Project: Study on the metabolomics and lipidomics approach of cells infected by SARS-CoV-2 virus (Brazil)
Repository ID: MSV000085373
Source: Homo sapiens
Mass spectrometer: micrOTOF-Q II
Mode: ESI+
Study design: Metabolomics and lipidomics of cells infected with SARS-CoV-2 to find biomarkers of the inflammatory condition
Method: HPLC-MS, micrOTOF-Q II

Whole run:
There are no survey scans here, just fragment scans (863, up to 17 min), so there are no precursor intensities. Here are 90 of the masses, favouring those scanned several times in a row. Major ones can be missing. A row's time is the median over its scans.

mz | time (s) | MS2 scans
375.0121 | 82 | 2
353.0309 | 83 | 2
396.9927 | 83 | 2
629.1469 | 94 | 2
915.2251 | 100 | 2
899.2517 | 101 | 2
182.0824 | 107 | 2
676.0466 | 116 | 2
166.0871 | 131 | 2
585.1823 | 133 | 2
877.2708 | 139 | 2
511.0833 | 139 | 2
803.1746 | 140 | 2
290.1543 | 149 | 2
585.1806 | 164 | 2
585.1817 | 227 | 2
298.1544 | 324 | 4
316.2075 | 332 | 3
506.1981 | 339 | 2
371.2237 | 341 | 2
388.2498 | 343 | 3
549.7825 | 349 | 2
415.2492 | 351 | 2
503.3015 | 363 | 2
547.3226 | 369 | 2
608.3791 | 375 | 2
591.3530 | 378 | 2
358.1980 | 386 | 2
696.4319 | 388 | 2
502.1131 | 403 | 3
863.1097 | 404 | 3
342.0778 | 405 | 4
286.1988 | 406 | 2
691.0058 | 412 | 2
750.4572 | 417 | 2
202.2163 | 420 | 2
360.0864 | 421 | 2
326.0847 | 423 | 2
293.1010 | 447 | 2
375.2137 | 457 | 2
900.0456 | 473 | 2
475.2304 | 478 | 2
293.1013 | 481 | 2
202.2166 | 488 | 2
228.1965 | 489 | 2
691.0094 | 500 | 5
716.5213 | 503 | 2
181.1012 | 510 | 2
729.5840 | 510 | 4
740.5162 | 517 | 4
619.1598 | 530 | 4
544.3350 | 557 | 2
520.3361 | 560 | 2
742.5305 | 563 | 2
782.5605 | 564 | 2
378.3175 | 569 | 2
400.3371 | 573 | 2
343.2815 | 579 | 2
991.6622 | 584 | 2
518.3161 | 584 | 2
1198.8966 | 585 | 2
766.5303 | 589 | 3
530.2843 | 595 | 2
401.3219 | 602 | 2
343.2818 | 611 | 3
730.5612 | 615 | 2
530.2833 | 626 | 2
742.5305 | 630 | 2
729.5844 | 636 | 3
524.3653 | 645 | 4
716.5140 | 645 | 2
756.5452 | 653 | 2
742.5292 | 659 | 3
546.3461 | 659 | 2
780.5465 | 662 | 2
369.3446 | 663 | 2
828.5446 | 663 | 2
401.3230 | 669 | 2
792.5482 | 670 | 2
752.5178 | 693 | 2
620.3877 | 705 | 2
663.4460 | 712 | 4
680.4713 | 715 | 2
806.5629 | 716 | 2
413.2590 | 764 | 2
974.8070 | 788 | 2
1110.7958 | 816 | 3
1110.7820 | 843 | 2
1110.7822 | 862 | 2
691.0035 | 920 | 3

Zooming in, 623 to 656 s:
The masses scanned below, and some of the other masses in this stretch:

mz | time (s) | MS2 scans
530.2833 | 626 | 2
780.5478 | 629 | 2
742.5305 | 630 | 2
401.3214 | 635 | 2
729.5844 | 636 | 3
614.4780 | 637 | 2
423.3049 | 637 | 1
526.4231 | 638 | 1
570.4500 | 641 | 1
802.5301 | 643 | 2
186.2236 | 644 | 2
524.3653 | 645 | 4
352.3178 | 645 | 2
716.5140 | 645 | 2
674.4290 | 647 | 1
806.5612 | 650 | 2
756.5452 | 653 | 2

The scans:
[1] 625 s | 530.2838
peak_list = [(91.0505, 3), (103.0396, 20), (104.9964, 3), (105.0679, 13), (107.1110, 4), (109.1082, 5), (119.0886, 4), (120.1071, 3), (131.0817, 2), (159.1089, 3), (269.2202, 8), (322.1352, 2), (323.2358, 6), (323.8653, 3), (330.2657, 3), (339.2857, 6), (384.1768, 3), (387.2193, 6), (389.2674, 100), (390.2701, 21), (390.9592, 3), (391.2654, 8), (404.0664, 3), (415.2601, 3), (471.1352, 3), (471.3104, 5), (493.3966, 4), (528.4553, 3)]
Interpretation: The ion is C26H45NO8P+. Confidence 0.94.
Assigned peaks: 103.0396 = C4H7O3+ | 323.2358 = C23H31O+ | 339.2857 = C21H39O3+ loss of C5H6NO5P | 389.2674 = C24H37O4+ loss of C2H8NO4P

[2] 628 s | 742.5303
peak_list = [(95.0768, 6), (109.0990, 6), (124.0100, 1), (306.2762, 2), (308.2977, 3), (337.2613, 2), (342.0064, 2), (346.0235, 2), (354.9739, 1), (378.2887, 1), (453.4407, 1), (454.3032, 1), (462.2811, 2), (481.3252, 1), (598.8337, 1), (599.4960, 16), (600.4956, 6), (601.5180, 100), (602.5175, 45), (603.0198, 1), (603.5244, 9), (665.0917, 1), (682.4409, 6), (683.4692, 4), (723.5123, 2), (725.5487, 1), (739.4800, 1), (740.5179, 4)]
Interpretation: phosphatidylethanolamine; PE 36:3; C41H76NO8P; [M+H]+.
Assigned peaks: 600.4956 = C38H66NO4+ | 601.5180 = C39H69O4+ loss of C2H8NO4P

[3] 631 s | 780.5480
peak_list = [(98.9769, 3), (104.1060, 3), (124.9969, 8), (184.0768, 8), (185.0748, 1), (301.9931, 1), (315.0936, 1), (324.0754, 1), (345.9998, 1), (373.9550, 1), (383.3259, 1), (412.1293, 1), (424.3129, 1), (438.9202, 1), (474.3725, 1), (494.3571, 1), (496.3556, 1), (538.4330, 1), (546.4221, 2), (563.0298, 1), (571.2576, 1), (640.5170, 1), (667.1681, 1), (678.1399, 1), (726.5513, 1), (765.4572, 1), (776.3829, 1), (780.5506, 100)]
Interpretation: The ion is C44H79NO8P+.

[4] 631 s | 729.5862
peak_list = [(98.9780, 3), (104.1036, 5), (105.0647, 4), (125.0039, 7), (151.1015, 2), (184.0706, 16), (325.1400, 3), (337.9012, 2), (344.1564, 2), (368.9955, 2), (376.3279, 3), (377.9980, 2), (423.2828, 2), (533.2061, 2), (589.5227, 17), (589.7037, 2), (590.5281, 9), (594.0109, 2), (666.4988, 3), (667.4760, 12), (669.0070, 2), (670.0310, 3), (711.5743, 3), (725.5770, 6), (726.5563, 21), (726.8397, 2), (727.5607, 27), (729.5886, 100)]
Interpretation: Lipid: SM 36:2;O2 (C41H81N2O6P, [M+H]+).
Assigned peaks: 105.0647 = C3H9N2O2+ | 423.2828 = C21H44O6P+ | 711.5743 = C41H80N2O5P+ loss of H2O | 729.5886 = C41H82N2O6P+ (precursor)

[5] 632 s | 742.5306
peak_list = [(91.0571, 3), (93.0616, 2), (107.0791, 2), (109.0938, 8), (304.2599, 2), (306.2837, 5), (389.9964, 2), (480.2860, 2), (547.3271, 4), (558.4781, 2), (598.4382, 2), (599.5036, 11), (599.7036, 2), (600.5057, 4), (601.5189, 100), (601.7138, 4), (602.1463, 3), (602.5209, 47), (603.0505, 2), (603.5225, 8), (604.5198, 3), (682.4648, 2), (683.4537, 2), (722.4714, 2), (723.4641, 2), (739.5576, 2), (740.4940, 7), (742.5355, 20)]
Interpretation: [M+H]+ of PE 36:3, C41H76NO8P (rule-based lipid annotation).
Assigned peaks: 599.5036 = C39H67O4+ | 601.5189 = C39H69O4+ loss of C2H8NO4P | 742.5355 = C41H77NO8P+ (precursor)

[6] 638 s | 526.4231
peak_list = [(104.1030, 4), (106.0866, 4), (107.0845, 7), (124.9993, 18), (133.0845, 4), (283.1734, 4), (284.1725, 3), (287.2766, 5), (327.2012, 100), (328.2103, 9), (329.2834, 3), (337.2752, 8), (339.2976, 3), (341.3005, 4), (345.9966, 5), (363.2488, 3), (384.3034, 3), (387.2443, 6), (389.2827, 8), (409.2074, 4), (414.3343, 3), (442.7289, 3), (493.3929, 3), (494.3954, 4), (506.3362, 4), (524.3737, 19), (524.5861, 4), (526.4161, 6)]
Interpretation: Tentative composition C34H56NO3+. Much of the strong signal is not assigned to this ion.

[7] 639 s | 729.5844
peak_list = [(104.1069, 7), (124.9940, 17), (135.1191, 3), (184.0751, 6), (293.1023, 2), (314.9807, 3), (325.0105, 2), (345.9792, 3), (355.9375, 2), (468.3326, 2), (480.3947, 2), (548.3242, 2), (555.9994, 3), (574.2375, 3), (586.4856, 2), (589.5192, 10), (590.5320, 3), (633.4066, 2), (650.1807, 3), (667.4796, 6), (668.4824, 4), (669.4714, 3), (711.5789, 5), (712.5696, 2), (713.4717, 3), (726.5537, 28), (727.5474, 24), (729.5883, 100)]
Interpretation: Tentative composition C41H82N2O6P+.

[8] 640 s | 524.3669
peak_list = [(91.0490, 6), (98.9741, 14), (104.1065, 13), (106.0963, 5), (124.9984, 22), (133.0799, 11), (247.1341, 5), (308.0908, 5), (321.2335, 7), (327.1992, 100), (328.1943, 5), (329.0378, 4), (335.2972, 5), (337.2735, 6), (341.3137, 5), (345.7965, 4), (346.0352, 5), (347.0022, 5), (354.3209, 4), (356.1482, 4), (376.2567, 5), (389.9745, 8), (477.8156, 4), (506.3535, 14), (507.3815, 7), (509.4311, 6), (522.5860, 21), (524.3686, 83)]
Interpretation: The ion is C26H55NO7P+. A better scan would help confirm this. Much of the strong signal is not assigned to this ion.

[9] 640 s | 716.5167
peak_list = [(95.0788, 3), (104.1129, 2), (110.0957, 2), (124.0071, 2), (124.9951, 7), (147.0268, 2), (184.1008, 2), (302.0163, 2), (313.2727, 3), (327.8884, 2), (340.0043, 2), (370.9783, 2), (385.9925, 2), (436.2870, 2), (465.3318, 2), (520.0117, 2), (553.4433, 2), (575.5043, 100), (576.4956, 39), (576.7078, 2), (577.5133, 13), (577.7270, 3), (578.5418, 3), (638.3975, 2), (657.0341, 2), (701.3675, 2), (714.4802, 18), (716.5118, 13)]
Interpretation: Lipid: PE 34:2 (C39H74NO8P, [M+H]+).
Assigned peaks: 575.5043 = C37H67O4+ loss of C2H8NO4P | 576.4956 = C36H66NO4+ loss of C3H9O4P | 577.5133 = C37H69O4+ loss of C2H6NO4P | 716.5118 = C39H75NO8P+ (precursor)

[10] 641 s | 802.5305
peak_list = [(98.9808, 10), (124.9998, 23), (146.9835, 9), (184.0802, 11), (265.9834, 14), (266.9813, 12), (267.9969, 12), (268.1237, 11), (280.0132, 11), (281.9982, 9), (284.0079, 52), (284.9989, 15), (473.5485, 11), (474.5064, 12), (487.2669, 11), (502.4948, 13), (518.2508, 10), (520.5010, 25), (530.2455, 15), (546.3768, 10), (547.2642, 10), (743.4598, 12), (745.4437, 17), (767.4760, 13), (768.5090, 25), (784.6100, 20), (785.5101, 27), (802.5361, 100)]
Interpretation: Precursor loses NH3 to 785.5101, C3H9N to 743.4598. No formula scored well. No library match.

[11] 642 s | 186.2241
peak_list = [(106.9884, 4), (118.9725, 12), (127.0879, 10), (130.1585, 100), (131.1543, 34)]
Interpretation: No formula scored well. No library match.

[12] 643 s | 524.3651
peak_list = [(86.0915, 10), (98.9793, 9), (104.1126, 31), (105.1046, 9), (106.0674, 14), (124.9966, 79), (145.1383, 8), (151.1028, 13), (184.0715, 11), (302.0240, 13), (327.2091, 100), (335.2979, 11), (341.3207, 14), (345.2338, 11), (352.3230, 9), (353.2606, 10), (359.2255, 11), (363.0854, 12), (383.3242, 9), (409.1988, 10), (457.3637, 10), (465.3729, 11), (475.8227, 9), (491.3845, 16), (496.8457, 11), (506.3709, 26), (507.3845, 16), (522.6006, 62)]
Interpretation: The ion is C26H55NO7P+. A better scan would help confirm this.

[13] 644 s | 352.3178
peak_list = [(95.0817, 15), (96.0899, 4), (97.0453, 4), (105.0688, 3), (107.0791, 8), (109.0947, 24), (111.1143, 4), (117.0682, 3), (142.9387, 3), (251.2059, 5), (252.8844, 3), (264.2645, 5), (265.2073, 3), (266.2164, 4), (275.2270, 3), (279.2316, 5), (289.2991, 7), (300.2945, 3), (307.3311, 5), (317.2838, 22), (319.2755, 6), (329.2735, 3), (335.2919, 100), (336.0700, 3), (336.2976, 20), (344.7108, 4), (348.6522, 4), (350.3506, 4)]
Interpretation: The ion is C22H42NO2+. Confidence 0.91.
Assigned peaks: 279.2316 = C18H31O2+ loss of C4H11N | 317.2838 = C22H37O+ loss of H2O + NH3 | 335.2919 = C22H39O2+ loss of NH3

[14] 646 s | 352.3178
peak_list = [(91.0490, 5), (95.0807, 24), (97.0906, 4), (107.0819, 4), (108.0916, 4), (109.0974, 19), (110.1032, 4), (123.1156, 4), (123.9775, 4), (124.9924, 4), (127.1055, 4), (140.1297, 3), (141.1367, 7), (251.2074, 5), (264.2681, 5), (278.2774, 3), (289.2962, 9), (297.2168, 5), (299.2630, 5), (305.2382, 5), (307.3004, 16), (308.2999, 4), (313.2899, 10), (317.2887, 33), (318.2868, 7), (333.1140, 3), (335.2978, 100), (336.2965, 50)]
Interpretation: Tentative composition C22H42NO2+.

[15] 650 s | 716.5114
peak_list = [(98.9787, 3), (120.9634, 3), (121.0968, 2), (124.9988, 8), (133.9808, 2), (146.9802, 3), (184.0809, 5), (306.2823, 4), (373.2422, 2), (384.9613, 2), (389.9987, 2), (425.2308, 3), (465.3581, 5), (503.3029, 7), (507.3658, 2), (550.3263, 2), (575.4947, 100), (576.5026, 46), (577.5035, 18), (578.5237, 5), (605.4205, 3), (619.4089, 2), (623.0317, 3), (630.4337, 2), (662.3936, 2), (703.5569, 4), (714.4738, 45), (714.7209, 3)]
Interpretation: Likely formula C39H74NO8P ([M+H]+, ion C39H75NO8P+). A better scan would help confirm this. Confidence 0.71.
Assigned peaks: 124.9988 = C2H6O4P+ | 465.3581 = C28H49O5+

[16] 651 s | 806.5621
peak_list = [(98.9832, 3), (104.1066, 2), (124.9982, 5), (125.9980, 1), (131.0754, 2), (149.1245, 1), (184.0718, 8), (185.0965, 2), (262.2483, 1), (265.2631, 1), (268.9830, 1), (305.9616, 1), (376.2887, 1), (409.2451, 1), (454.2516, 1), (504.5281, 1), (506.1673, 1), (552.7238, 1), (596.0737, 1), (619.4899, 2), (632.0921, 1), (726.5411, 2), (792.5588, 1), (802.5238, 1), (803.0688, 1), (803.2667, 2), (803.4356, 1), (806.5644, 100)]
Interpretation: Level 3: PC 38:6 | C46H80NO8P | [M+H]+.
Assigned peaks: 98.9832 = H4O4P+ | 104.1066 = C5H14NO+ | 124.9982 = C2H6O4P+ | 184.0718 = C5H15NO4P+ | 185.0965 = C13H13O+ | 268.9830 = C10H6O7P+ | 454.2516 = C20H41NO8P+ | 726.5411 = C41H77NO7P+ loss of C5H4O | 806.5644 = C46H81NO8P+ (precursor)

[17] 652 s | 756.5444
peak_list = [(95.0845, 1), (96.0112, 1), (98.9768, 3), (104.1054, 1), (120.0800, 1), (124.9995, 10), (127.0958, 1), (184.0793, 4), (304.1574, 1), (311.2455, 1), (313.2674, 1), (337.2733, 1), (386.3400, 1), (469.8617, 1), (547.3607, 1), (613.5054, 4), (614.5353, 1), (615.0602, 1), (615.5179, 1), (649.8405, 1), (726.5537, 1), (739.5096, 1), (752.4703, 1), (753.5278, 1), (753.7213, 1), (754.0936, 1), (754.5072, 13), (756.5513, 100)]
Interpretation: Tentative composition C42H79NO8P+. A better scan would help confirm this.

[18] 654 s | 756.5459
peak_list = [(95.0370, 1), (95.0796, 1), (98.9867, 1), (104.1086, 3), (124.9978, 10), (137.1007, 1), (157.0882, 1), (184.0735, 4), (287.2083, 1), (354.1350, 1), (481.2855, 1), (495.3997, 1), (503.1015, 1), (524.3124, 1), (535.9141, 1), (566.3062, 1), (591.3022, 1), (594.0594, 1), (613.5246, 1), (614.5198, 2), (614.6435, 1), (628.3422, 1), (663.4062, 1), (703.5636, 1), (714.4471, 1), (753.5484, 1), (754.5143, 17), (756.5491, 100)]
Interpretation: Tentative composition C42H79NO8P+.

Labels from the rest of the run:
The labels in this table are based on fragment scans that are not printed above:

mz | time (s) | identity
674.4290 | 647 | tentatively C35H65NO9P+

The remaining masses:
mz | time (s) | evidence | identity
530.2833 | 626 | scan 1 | C26H45NO8P+
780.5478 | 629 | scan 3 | probably C44H79NO8P+
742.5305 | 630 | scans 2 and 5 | PE 36:3, C41H76NO8P [M+H]+
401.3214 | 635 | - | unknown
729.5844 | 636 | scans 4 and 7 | SM 36:2;O2, C41H81N2O6P [M+H]+
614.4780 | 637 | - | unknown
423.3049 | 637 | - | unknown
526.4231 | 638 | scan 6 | tentatively C34H56NO3+ (the spectrum may be mixed)
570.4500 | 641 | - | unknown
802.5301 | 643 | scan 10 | unknown
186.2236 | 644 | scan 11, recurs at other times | unknown (perhaps background, or a peak's tail)
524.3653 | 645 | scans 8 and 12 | probably C26H55NO7P+ (the spectrum may be mixed)
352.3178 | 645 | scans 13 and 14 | C22H42NO2+
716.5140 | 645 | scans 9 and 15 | PE 34:2, C39H74NO8P [M+H]+
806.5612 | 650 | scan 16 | PC 38:6, C46H80NO8P [M+H]+
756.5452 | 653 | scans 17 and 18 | tentatively C42H79NO8P+